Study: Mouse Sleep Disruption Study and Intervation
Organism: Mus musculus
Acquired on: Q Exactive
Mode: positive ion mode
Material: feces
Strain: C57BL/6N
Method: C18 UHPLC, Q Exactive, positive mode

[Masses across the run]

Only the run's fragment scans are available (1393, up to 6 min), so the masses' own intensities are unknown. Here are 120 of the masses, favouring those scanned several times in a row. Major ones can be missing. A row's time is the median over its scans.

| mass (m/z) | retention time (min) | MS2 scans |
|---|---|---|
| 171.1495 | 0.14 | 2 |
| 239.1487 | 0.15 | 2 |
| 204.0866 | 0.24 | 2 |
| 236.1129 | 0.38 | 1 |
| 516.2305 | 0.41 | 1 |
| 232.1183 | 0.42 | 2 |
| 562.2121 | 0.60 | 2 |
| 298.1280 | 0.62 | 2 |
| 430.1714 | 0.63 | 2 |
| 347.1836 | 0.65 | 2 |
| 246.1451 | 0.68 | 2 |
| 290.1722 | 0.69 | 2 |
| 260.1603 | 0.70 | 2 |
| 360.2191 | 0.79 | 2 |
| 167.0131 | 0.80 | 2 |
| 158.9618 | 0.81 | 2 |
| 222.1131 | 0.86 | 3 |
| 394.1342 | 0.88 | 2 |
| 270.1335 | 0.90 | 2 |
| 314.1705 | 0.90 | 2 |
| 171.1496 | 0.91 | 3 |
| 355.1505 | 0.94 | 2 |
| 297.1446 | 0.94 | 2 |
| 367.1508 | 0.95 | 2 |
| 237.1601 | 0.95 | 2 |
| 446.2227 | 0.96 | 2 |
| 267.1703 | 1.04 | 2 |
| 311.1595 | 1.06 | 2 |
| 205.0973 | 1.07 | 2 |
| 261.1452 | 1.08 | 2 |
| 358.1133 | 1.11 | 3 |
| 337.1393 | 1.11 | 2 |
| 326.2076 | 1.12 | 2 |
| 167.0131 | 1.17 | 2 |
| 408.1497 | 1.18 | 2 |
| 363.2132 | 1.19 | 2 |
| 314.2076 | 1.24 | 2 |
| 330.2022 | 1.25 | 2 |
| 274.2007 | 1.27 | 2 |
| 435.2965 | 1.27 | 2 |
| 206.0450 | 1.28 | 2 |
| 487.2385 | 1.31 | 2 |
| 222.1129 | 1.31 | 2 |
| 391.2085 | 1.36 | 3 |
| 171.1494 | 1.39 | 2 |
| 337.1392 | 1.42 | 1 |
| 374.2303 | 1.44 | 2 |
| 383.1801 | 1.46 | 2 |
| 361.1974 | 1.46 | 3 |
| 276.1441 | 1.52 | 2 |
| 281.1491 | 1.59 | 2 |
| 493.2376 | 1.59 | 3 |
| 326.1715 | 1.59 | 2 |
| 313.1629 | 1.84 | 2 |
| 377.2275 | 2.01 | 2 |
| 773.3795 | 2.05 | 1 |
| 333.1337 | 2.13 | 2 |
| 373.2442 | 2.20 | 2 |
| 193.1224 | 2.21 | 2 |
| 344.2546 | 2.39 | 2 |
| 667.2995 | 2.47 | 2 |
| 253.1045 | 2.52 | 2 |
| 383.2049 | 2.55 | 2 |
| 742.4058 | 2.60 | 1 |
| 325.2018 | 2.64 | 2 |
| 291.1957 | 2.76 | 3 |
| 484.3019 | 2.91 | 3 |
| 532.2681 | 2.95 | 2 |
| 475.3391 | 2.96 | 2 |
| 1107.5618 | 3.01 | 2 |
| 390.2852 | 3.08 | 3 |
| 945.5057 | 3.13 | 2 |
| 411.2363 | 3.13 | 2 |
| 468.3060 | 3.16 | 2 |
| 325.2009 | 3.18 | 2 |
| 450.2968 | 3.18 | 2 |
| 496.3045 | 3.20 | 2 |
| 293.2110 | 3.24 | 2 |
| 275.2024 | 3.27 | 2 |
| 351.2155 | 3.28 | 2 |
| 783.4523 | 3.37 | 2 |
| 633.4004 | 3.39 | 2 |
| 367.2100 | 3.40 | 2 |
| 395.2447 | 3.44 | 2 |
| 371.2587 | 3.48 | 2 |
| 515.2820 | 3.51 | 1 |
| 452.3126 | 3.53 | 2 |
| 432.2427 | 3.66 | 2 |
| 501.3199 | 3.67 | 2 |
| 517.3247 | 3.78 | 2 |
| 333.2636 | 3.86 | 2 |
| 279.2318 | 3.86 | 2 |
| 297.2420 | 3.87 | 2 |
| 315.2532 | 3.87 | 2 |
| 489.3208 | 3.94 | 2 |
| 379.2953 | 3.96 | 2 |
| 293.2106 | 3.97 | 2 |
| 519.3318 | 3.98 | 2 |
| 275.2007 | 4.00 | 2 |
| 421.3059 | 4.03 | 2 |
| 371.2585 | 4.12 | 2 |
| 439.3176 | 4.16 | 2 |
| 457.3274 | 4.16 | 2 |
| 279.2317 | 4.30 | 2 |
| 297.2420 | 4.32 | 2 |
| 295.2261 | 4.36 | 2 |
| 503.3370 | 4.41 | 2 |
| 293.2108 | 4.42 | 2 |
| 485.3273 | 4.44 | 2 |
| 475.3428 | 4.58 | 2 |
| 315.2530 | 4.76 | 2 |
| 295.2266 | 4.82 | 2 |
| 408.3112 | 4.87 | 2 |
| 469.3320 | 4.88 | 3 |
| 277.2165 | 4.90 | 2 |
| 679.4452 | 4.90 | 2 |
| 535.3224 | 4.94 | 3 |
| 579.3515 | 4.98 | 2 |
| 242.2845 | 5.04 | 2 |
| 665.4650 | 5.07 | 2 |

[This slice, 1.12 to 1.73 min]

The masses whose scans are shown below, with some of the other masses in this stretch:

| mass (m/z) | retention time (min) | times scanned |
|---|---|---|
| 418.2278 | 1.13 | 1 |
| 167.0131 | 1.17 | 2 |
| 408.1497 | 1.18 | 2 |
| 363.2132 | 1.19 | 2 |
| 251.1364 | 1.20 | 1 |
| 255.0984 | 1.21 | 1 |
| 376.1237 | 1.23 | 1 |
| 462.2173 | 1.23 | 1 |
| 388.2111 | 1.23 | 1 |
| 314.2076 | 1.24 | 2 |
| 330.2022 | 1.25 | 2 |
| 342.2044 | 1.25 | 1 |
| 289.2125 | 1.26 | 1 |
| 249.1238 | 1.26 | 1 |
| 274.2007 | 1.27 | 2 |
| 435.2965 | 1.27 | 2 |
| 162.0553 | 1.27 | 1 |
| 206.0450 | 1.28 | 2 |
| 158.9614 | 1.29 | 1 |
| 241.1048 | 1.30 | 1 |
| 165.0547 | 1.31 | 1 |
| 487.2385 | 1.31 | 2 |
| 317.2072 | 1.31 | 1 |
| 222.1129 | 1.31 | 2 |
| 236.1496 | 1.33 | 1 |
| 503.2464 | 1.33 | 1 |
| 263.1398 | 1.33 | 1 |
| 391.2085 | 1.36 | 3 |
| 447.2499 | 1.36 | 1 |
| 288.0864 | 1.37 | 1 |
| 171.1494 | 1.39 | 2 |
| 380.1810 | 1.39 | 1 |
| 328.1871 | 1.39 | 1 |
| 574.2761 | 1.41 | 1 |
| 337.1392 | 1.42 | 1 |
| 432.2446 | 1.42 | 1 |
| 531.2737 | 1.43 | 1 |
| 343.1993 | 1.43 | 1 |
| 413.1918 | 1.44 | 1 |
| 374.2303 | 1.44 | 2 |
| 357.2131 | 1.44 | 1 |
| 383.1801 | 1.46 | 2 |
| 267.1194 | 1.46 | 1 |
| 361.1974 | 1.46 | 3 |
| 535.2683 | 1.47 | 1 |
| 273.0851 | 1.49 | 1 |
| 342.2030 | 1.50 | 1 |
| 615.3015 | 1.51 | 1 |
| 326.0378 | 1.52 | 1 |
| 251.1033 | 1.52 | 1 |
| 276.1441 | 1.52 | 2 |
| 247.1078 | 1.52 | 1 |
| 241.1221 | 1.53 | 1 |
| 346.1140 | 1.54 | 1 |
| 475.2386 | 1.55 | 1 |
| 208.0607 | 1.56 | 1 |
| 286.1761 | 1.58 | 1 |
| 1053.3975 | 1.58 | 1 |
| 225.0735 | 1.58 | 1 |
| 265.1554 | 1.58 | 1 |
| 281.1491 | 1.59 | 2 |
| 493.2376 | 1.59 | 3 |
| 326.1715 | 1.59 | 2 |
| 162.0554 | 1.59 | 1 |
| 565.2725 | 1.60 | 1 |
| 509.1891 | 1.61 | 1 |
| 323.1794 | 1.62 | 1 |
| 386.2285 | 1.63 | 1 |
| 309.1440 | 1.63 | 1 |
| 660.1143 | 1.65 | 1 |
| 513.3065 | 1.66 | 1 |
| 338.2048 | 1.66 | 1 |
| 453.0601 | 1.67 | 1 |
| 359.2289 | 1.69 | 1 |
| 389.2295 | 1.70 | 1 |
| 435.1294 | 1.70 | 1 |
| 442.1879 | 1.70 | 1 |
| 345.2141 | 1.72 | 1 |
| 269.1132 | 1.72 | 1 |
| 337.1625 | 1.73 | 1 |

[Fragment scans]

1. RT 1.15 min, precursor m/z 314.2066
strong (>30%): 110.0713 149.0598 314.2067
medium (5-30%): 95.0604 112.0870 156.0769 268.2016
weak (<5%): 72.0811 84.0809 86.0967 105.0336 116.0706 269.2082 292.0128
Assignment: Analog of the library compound (CCCCCCCCC(=O)NC(Cc1c[nH]cn1)C(=O)O); mass difference +18.0106, +H2O. Ion formula C15H28N3O4+. The scaffold is a hypothesis.
Annotated peaks:
- 314.2067 precursor
- 268.2016 C14H26N3O2+ (CH2O2 lost)
- 156.0769 C6H10N3O2+ (C9H18O2 lost)
- 116.0706 C5H10NO2+ (C10H18N2O2 lost)
- 112.0870 C5H10N3+
- 110.0713 C5H8N3+
- 95.0604 C5H7N2+
- 86.0967 C5H12N+
- 84.0809 C5H10N+
- 72.0811 C4H10N+

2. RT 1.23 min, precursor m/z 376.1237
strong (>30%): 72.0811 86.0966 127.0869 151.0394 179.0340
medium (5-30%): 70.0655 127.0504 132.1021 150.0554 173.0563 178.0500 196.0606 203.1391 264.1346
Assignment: Likely formula C15H21NO10 ([M+H]+, ion C15H22NO10+).
Annotated peaks:
- 196.0606 C9H10NO4+ (C6H12O6 lost)
- 179.0340 C9H7O4+ (C6H15NO6 lost)
- 178.0500 C9H8NO3+ (C6H14O7 lost)
- 151.0394 C8H7O3+
- 150.0554 C8H8NO2+
- 132.1021 C6H14NO2+
- 86.0966 C5H12N+
- 72.0811 C4H10N+
- 70.0655 C4H8N+

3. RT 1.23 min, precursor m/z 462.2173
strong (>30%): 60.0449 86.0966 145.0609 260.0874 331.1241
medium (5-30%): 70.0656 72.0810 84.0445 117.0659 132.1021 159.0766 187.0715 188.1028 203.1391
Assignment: Small ions: 159.0766 C6H11N2O3+, 145.0609 C5H9N2O3+, 117.0659 C4H9N2O2+, 86.0966 C5H12N+, 84.0445 C4H6NO+, 72.0810 C4H10N+, 70.0656 C4H8N+, 60.0449 C2H6NO+. Possible markers: 86.0966 (leucine or isoleucine immonium). Candidate ion formulas, none certain: C22H32N5O4S+, score 0.11. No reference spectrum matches.

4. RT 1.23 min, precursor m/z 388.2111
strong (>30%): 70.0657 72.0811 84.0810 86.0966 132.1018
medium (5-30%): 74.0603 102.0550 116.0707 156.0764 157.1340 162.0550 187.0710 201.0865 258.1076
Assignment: Small ions: 157.1340 C8H17N2O+, 156.0764 C6H10N3O2+, 116.0707 C5H10NO2+, 102.0550 C4H8NO2+, 86.0966 C5H12N+, 84.0810 C5H10N+, 74.0603 C3H8NO+, 72.0811 C4H10N+, 70.0657 C4H8N+. Possible markers: 86.0966 (leucine or isoleucine immonium), 84.0810 (lysine or pipecolate immonium), 70.0657 (proline immonium). No formula scored well. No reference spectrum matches.

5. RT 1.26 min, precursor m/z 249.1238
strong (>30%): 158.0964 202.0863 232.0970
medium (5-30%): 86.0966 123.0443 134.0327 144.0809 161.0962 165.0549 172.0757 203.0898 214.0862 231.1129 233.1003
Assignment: Ion formula C13H17N2O3+; adduct and structure open.
Annotated peaks:
- 232.0970 C13H14NO3+ (NH3 lost)
- 231.1129 C13H15N2O2+ (H2O lost)
- 214.0862 C13H12NO2+ (H2O + NH3 lost)
- 202.0863 C12H12NO2+ (CH5NO lost)
- 172.0757 C11H10NO+ (C2H7NO2 lost)
- 165.0549 C9H9O3+ (C4H8N2 lost)
- 161.0962 C11H13O+ (C2H4N2O2 lost)
- 158.0964 C11H12N+ (C2H5NO3 lost)
- 144.0809 C10H10N+ (C3H7NO3 lost)
- 123.0443 C7H7O2+ (C6H10N2O lost)
- 86.0966 C5H12N+ (C8H5NO3 lost)

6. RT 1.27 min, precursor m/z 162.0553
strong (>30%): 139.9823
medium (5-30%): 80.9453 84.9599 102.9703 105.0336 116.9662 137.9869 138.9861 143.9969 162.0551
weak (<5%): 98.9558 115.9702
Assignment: Reads as magnesium adduct ion (MgC3H12N3OS+).

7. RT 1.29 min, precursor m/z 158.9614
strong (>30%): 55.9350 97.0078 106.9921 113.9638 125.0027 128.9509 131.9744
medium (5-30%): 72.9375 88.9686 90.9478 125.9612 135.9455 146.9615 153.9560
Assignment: Likely salt cluster ion.

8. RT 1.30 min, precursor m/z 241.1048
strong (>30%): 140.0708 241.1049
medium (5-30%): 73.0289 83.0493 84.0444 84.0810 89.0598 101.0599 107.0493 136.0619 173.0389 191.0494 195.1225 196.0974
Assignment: Small ions: 89.0598 C4H9O2+, 84.0810 C5H10N+, 84.0444 C4H6NO+, 83.0493 C5H7O+, 73.0289 C3H5O2+. Possible markers: 89.0598 (polyethylene glycol unit), 84.0810 (lysine or pipecolate immonium), 84.0444 (glutamate or glutamine fragment). No formula scored well. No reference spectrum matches.

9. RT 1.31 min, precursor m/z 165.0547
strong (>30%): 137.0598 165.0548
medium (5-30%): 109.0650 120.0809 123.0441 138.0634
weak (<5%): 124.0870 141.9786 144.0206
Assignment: Precursor loses CO to 137.0598, C2H2O to 123.0441. Candidate ion formulas, none certain: C9H9O3+, score 0.95. Under C9H9O3+: peaks explained: 137.0598 C8H9O2+, 123.0441 C7H7O2+, 109.0650 C7H9O+. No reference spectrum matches.

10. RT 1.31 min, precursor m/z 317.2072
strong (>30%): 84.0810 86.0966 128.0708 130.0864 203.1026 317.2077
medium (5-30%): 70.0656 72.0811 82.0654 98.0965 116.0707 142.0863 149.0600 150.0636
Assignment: Likely formula C15H28N2O5 ([M+H]+, ion C15H29N2O5+).
Annotated peaks:
- 317.2077 precursor
- 203.1026 C8H15N2O4+ (C7H14O lost)
- 149.0600 C9H9O2+
- 142.0863 C7H12NO2+ (C8H17NO3 lost)
- 130.0864 C6H12NO2+ (C9H17NO3 lost)
- 128.0708 C6H10NO2+ (C9H19NO3 lost)
- 116.0707 C5H10NO2+
- 98.0965 C6H12N+
- 86.0966 C5H12N+
- 84.0810 C5H10N+
- 82.0654 C5H8N+
- 72.0811 C4H10N+
- 70.0656 C4H8N+

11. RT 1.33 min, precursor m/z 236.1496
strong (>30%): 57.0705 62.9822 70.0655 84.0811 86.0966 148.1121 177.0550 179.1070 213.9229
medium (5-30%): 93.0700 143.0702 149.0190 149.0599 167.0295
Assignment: Ion formula probably C10H22NO5+. Another ion of the same compound would help confirm this.

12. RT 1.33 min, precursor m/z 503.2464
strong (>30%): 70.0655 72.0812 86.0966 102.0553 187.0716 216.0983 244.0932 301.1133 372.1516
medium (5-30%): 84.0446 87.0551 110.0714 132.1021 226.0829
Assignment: Likely formula C20H34N6O9 ([M+H]+, ion C20H35N6O9+).
Annotated peaks:
- 372.1516 C14H22N5O7+ (C6H13NO2 lost)
- 301.1133 C11H17N4O6+
- 244.0932 C9H14N3O5+
- 226.0829 C9H12N3O4+
- 216.0983 C8H14N3O4+
- 187.0716 C7H11N2O4+
- 132.1021 C6H14NO2+
- 110.0714 C5H8N3+
- 102.0553 C4H8NO2+
- 87.0551 C3H7N2O+
- 86.0966 C5H12N+
- 84.0446 C4H6NO+
- 72.0812 C4H10N+
- 70.0655 C4H8N+

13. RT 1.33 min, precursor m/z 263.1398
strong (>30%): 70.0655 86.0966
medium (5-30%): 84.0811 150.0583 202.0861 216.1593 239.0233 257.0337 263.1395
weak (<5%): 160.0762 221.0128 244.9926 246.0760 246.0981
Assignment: Likely formula C14H18N2O3 ([M+H]+, ion C14H19N2O3+).
Annotated peaks:
- 263.1395 precursor
- 202.0861 C12H12NO2+ (C2H7NO lost)
- 86.0966 C5H12N+ (C9H7NO3 lost)
- 84.0811 C5H10N+ (C9H9NO3 lost)
- 70.0655 C4H8N+ (C10H11NO3 lost)
Candidates for C14H18N2O3 [M+H]+, with the chance of each:
- Prolylyphenylalanine, O=C(O)C(Cc1ccccc1)NC(=O)C1CCCN1 (0.38)
- none of these (0.62)

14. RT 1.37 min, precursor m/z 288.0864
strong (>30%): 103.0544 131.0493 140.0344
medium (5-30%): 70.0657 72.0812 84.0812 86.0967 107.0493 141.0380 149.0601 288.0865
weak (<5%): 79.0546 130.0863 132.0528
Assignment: Likely formula C15H13NO5 ([M+H]+, ion C15H14NO5+).
Annotated peaks:
- 288.0865 precursor
- 149.0601 C9H9O2+ (C6H5NO3 lost)
- 140.0344 C6H6NO3+ (C9H8O2 lost)
- 131.0493 C9H7O+ (C6H7NO4 lost)
- 107.0493 C7H7O+ (C8H7NO4 lost)
- 103.0544 C8H7+ (C7H7NO5 lost)
- 79.0546 C6H7+
- 70.0657 C4H8N+
Candidates for C15H13NO5 [M+H]+, with the chance of each:
- O=C(OC(Cc1ccccc1)C(=O)O)c1cccnc1O (in silico) (0.17)
- O=C(O)c1ccc(=O)n(C(Cc2ccccc2)C(=O)O)c1 (0.10)
- none of these (0.73)

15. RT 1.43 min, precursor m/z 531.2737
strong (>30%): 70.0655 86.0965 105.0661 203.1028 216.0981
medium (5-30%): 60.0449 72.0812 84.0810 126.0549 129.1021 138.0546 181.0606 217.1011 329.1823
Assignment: Likely formula C22H38N6O9 ([M+H]+, ion C22H39N6O9+). Likely class: Polypeptides.
Annotated peaks:
- 216.0981 C8H14N3O4+
- 203.1028 C8H15N2O4+
- 181.0606 C8H9N2O3+
- 138.0546 C7H8NO2+
- 129.1021 C6H13N2O+
- 126.0549 C6H8NO2+
- 105.0661 C3H9N2O2+
- 86.0965 C5H12N+
- 84.0810 C5H10N+
- 72.0812 C4H10N+
- 70.0655 C4H8N+
- 60.0449 C2H6NO+

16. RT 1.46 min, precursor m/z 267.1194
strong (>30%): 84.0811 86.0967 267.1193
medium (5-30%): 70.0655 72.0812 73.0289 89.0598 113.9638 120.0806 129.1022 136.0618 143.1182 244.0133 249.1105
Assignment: Ion formula probably C10H15N6O3+.
Annotated peaks:
- 267.1193 precursor
- 249.1105 C10H13N6O2+ (H2O lost)
- 143.1182 C7H15N2O+ (C3N4O2 lost)
- 136.0618 C5H6N5+ (C5H9NO3 lost)
- 129.1022 C6H13N2O+ (C4H2N4O2 lost)
- 89.0598 C4H9O2+ (C6H6N6O lost)
- 86.0967 C5H12N+ (C5H3N5O3 lost)
- 84.0811 C5H10N+ (C5H5N5O3 lost)
- 73.0289 C3H5O2+ (C7H10N6O lost)
- 72.0812 C4H10N+ (C6H5N5O3 lost)
- 70.0655 C4H8N+ (C6H7N5O3 lost)

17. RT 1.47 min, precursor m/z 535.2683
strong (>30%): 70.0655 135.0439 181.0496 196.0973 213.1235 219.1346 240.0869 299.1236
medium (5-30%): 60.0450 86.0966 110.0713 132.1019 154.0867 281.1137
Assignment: Small ions: 154.0867 C8H12NO2+, 110.0713 C5H8N3+, 86.0966 C5H12N+, 70.0655 C4H8N+, 60.0450 C2H6NO+. Possible markers: 110.0713 (histidine immonium), 86.0966 (leucine or isoleucine immonium), 70.0655 (proline immonium). No formula scored well. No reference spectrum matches.

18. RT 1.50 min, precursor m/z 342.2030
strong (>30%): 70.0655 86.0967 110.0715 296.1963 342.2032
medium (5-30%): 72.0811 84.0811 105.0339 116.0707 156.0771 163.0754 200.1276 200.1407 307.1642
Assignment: Ion formula probably C16H28N3O5+.
Annotated peaks:
- 342.2032 precursor
- 307.1642 C16H23N2O4+ (H2O + NH3 lost)
- 296.1963 C15H26N3O3+ (CH2O2 lost)
- 200.1276 C10H18NO3+ (C6H10N2O2 lost)
- 163.0754 C10H11O2+ (C6H17N3O3 lost)
- 156.0771 C6H10N3O2+ (C10H18O3 lost)
- 116.0707 C5H10NO2+
- 110.0715 C5H8N3+
- 105.0339 C7H5O+
- 86.0967 C5H12N+
- 84.0811 C5H10N+
- 72.0811 C4H10N+
- 70.0655 C4H8N+

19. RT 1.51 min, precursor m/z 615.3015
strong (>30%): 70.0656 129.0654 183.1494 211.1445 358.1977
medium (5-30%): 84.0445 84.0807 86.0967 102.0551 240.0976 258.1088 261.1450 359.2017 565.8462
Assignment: Small ions: 129.0654 C5H9N2O2+, 102.0551 C4H8NO2+, 86.0967 C5H12N+, 84.0807 C5H10N+, 84.0445 C4H6NO+, 70.0656 C4H8N+. Possible markers: 86.0967 (leucine or isoleucine immonium), 84.0445 (glutamate or glutamine fragment), 70.0656 (proline immonium). No formula scored well. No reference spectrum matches.

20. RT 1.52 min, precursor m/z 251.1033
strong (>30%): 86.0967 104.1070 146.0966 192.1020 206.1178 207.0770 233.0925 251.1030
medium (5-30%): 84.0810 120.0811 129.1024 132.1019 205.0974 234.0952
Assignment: Ion formula C12H15N2O4+; adduct and structure open.
Annotated peaks:
- 251.1030 precursor
- 233.0925 C12H13N2O3+ (H2O lost)
- 207.0770 C10H11N2O3+ (C2H4O lost)
- 205.0974 C11H13N2O2+ (CH2O2 lost)
- 192.1020 C11H14NO2+ (CHNO2 lost)
- 146.0966 C10H12N+ (C2H3NO4 lost)
- 120.0811 C8H10N+ (C4H5NO4 lost)
- 84.0810 C5H10N+ (C7H5NO4 lost)

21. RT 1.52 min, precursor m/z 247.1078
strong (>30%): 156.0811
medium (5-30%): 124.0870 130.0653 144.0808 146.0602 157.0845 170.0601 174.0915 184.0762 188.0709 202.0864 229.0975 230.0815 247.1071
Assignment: Ion formula C13H15N2O3+; adduct and structure open.
Annotated peaks:
- 247.1071 precursor
- 230.0815 C13H12NO3+ (NH3 lost)
- 229.0975 C13H13N2O2+ (H2O lost)
- 202.0864 C12H12NO2+ (CH3NO lost)
- 188.0709 C11H10NO2+ (C2H5NO lost)
- 184.0762 C12H10NO+ (CH5NO2 lost)
- 174.0915 C11H12NO+ (C2H3NO2 lost)
- 170.0601 C11H8NO+ (C2H7NO2 lost)
- 156.0811 C11H10N+ (C2H5NO3 lost)
- 146.0602 C9H8NO+ (C4H7NO2 lost)
- 144.0808 C10H10N+ (C3H5NO3 lost)
- 130.0653 C9H8N+ (C4H7NO3 lost)

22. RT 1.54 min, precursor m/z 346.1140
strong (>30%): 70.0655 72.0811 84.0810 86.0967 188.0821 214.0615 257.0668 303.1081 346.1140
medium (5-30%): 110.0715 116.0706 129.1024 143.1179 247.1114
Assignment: Precursor loses HNCO to 303.1081. Small ions: 116.0706 C5H10NO2+, 86.0967 C5H12N+, 84.0810 C5H10N+, 72.0811 C4H10N+, 70.0655 C4H8N+. Possible markers: 86.0967 (leucine or isoleucine immonium), 84.0810 (lysine or pipecolate immonium), 70.0655 (proline immonium). No formula scored well. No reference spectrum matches.

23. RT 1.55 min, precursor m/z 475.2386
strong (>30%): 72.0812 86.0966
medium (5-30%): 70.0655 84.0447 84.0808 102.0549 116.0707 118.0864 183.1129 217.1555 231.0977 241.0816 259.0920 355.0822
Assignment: Likely formula C20H34N4O9 ([M+H]+, ion C20H35N4O9+).
Annotated peaks:
- 259.0920 C10H15N2O6+
- 241.0816 C10H13N2O5+
- 231.0977 C9H15N2O5+
- 217.1555 C10H21N2O3+
- 183.1129 C9H15N2O2+
- 118.0864 C5H12NO2+
- 116.0707 C5H10NO2+
- 102.0549 C4H8NO2+
- 86.0966 C5H12N+
- 84.0808 C5H10N+
- 84.0447 C4H6NO+
- 72.0812 C4H10N+
- 70.0655 C4H8N+
Candidates for C20H34N4O9 [M+H]+, with the chance of each:
- CC(C)C(NC(=O)C(NC(=O)C(CCC(=O)O)NC(=O)C(N)CCC(=O)O)C(C)C)C(=O)O (in silico) (0.13)
- none of these (0.87)

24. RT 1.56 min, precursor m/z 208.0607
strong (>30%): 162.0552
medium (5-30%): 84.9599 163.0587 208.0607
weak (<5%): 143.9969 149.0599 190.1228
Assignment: Likely formula C10H9NO4 ([M+H]+, ion C10H10NO4+).
Annotated peaks:
- 208.0607 precursor
- 162.0552 C9H8NO2+ (CH2O2 lost)
- 149.0599 C9H9O2+ (CHNO2 lost)

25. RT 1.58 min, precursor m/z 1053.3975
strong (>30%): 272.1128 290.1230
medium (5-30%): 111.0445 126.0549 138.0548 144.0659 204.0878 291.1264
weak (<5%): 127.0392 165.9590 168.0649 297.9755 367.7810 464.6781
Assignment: Small ions: 144.0659 C6H10NO3+, 111.0445 C6H7O2+. No formula scored well. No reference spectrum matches.

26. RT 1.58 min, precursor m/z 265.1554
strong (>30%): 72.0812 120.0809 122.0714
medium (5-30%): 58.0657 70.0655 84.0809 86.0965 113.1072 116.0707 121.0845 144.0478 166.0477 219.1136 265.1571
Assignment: [M+H]+ of C14H20N2O3; probably Phenylalanylvaline, CC(C)C(NC(=O)C(N)Cc1ccccc1)C(=O)O or a near isomer. Likely class: Carboxylic acids and derivatives.
Annotated peaks:
- 265.1571 precursor
- 219.1136 C12H15N2O2+ (C2H6O lost)
- 120.0809 C8H10N+ (C6H11NO3 lost)
- 116.0707 C5H10NO2+ (C9H11NO lost)
- 113.1072 C6H13N2+ (C8H8O3 lost)
- 86.0965 C5H12N+ (C9H9NO3 lost)
- 84.0809 C5H10N+ (C9H11NO3 lost)
- 72.0812 C4H10N+ (C10H11NO3 lost)
- 70.0655 C4H8N+ (C10H13NO3 lost)
- 58.0657 C3H8N+

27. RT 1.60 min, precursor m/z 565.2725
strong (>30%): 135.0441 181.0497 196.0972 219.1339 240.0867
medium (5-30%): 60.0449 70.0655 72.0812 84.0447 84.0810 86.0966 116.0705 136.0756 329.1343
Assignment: Small ions: 116.0705 C5H10NO2+, 86.0966 C5H12N+, 84.0810 C5H10N+, 84.0447 C4H6NO+, 72.0812 C4H10N+, 70.0655 C4H8N+, 60.0449 C2H6NO+. Possible markers: 86.0966 (leucine or isoleucine immonium), 84.0810 (lysine or pipecolate immonium), 84.0447 (glutamate or glutamine fragment). No formula scored well. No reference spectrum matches.

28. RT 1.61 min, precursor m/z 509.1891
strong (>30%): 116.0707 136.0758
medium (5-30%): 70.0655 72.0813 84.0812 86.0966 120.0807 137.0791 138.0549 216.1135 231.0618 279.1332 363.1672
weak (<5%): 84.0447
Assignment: Likely formula C22H28N4O10 ([M+H]+, ion C22H29N4O10+).
Annotated peaks:
- 279.1332 C14H19N2O4+
- 231.0618 C8H11N2O6+
- 216.1135 C12H14N3O+
- 138.0549 C7H8NO2+
- 136.0758 C8H10NO+
- 120.0807 C8H10N+
- 116.0707 C5H10NO2+
- 86.0966 C5H12N+
- 84.0812 C5H10N+
- 84.0447 C4H6NO+
- 72.0813 C4H10N+
- 70.0655 C4H8N+
Candidates for C22H28N4O10 [M+H]+, with the chance of each:
- NC(CC(=O)O)C(=O)NC(CC(=O)O)C(=O)NC(Cc1ccc(O)cc1)C(=O)N1CCCC1C(=O)O (in silico) (0.22)
- none of these (0.78)

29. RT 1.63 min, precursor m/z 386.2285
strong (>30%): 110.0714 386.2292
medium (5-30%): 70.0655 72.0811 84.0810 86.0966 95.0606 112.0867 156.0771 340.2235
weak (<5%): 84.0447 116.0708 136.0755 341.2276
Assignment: Ion formula probably C18H32N3O6+.
Annotated peaks:
- 386.2292 precursor
- 340.2235 C17H30N3O4+ (CH2O2 lost)
- 156.0771 C6H10N3O2+
- 136.0755 C8H10NO+
- 116.0708 C5H10NO2+
- 112.0867 C5H10N3+
- 110.0714 C5H8N3+
- 95.0606 C5H7N2+
- 86.0966 C5H12N+
- 84.0810 C5H10N+
- 84.0447 C4H6NO+
- 72.0811 C4H10N+
- 70.0655 C4H8N+

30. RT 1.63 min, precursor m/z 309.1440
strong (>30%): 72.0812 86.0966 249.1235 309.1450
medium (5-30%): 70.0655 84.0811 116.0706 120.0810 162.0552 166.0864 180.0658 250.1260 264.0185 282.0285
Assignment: Ion formula probably C15H21N2O5+. This spectrum alone may not be enough to confirm it.
Annotated peaks:
- 309.1450 precursor
- 249.1235 C13H17N2O3+ (C2H4O2 lost)
- 180.0658 C9H10NO3+ (C6H11NO2 lost)
- 166.0864 C9H12NO2+ (C6H9NO3 lost)
- 162.0552 C9H8NO2+ (C6H13NO3 lost)
- 120.0810 C8H10N+ (C7H11NO5 lost)
- 116.0706 C5H10NO2+ (C10H11NO3 lost)
- 86.0966 C5H12N+
- 84.0811 C5H10N+
- 72.0812 C4H10N+
- 70.0655 C4H8N+

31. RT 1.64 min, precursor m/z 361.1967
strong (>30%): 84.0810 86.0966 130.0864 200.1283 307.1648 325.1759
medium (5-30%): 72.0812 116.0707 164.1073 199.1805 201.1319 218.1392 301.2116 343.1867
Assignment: Likely formula C16H28N2O7 ([M+H]+, ion C16H29N2O7+). Likely class: Carboxylic acids and derivatives.
Annotated peaks:
- 343.1867 C16H27N2O6+ (H2O lost)
- 325.1759 C16H25N2O5+ (2 H2O lost)
- 307.1648 C16H23N2O4+ (3 H2O lost)
- 218.1392 C10H20NO4+ (C6H9NO3 lost)
- 200.1283 C10H18NO3+ (C6H11NO4 lost)
- 199.1805 C11H23N2O+ (C5H6O6 lost)
- 164.1073 C10H14NO+ (C6H15NO6 lost)
- 130.0864 C6H12NO2+
- 116.0707 C5H10NO2+
- 86.0966 C5H12N+
- 84.0810 C5H10N+
- 72.0812 C4H10N+

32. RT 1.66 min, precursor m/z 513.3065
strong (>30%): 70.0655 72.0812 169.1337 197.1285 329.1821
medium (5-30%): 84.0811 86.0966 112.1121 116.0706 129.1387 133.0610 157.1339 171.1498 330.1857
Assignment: Likely formula C23H40N6O7 ([M+H]+, ion C23H41N6O7+).
Annotated peaks:
- 329.1821 C14H25N4O5+ (C9H16N2O2 lost)
- 197.1285 C10H17N2O2+
- 171.1498 C9H19N2O+
- 169.1337 C9H17N2O+
- 157.1339 C8H17N2O+
- 133.0610 C4H9N2O3+
- 129.1387 C7H17N2+
- 116.0706 C5H10NO2+
- 112.1121 C7H14N+
- 86.0966 C5H12N+
- 84.0811 C5H10N+
- 72.0812 C4H10N+
- 70.0655 C4H8N+
Candidates for C23H40N6O7 [M+H]+, with the chance of each:
- CCC(C)C(NC(=O)C(C)N)C(=O)N1CCCC1C(=O)NC(C(=O)NC(CC(N)=O)C(=O)O)C(C)C (in silico) (0.08)
- CC(C)CC(NC(=O)C(C)N)C(=O)N1CCCC1C(=O)NC(C(=O)NC(CC(N)=O)C(=O)O)C(C)C (in silico) (0.04)
- none of these (0.88)

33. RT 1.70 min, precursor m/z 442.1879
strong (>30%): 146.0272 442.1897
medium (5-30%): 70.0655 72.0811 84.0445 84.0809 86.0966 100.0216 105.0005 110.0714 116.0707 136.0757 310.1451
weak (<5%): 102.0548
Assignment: Small ions: 116.0707 C5H10NO2+, 102.0548 C4H8NO2+, 86.0966 C5H12N+, 84.0809 C5H10N+, 84.0445 C4H6NO+, 72.0811 C4H10N+, 70.0655 C4H8N+. Possible markers: 86.0966 (leucine or isoleucine immonium), 84.0809 (lysine or pipecolate immonium), 70.0655 (proline immonium). No formula scored well. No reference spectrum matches.

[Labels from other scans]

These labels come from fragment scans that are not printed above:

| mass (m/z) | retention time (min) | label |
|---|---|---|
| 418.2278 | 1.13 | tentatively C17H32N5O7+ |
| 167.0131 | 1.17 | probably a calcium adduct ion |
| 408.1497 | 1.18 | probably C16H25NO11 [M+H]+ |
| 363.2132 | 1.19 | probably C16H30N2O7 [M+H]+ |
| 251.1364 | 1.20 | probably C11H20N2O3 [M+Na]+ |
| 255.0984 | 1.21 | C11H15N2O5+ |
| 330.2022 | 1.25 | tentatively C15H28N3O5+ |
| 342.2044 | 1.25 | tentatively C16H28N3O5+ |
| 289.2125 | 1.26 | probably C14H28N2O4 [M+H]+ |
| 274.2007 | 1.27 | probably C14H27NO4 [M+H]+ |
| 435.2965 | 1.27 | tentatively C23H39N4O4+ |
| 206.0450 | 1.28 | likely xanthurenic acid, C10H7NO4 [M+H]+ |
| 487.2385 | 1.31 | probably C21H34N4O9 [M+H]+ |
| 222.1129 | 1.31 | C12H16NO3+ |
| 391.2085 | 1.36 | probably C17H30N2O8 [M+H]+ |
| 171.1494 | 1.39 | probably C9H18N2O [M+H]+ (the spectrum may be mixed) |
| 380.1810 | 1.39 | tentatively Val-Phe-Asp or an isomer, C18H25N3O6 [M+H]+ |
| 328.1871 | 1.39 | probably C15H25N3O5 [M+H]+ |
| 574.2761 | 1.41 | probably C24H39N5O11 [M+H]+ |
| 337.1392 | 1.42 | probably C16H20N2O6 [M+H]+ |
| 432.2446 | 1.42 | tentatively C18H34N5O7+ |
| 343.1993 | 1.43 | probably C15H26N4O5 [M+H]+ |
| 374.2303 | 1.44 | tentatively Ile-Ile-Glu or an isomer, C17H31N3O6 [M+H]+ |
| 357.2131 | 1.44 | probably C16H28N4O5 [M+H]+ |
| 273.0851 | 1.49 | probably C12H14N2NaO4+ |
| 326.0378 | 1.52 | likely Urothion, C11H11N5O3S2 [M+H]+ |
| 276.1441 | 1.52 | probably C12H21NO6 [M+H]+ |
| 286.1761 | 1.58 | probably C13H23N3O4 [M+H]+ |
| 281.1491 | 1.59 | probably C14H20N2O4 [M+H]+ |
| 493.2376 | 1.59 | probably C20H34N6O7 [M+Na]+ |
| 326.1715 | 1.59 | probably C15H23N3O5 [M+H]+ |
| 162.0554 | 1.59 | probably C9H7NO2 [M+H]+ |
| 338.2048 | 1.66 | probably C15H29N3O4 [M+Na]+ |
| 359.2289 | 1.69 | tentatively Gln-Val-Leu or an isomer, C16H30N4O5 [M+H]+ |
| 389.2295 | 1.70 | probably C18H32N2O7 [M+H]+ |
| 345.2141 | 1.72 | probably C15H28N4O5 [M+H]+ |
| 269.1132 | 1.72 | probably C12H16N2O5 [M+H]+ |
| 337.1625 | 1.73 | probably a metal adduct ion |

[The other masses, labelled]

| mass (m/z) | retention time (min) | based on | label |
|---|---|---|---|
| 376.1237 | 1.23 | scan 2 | probably C15H21NO10 [M+H]+ |
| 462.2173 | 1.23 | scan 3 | unknown |
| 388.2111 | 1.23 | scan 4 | unknown |
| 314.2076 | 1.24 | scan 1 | C15H28N3O4+ |
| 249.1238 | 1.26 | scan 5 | C13H17N2O3+ |
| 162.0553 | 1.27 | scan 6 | probably a magnesium adduct ion |
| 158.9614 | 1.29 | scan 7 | probably a salt cluster ion |
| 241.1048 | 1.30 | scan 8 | unknown |
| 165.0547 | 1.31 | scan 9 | unknown |
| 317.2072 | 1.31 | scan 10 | probably C15H28N2O5 [M+H]+ |
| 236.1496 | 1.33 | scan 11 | tentatively C10H22NO5+ |
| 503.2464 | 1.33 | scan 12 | probably C20H34N6O9 [M+H]+ |
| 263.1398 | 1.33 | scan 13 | probably C14H18N2O3 [M+H]+ |
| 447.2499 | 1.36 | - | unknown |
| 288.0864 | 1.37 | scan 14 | probably C15H13NO5 [M+H]+ |
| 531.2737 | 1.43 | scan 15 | probably C22H38N6O9 [M+H]+ |
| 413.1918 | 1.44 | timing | probably [M+Na]+ of the molecule that gives 391.2085 (C17H30N2O8) |
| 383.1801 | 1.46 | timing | probably [M+Na]+ of the molecule that gives 361.1974 (C16H28N2O7) |
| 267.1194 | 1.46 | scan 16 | tentatively C10H15N6O3+ |
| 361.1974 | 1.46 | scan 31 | probably C16H28N2O7 [M+H]+ |
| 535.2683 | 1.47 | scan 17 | unknown |
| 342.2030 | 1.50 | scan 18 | tentatively C16H28N3O5+ |
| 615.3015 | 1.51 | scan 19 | unknown |
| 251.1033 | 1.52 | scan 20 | C12H15N2O4+ |
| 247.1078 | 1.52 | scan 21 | C13H15N2O3+ |
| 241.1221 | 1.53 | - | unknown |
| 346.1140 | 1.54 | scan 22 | unknown |
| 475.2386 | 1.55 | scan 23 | probably C20H34N4O9 [M+H]+ |
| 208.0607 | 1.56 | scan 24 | probably C10H9NO4 [M+H]+ |
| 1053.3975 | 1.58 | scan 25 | unknown |
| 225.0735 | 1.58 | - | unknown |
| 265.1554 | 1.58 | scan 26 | likely Phenylalanylvaline or an isomer, C14H20N2O3 [M+H]+ |
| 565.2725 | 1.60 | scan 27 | unknown |
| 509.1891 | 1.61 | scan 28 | probably C22H28N4O10 [M+H]+ |
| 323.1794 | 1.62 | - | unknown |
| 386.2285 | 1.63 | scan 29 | tentatively C18H32N3O6+ |
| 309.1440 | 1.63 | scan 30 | tentatively C15H21N2O5+ |
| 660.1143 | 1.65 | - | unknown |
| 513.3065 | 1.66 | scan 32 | probably C23H40N6O7 [M+H]+ |
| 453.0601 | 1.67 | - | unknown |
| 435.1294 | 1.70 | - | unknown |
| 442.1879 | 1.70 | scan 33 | unknown |

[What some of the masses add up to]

- At 1.36 min, 2 masses probably come from one molecule, C17H30N2O8: 391.2085 [M+H]+ and 413.1918 [M+Na]+.
- At 1.46 min, 2 masses probably come from one molecule, C16H28N2O7: 361.1974 [M+H]+ and 383.1801 [M+Na]+.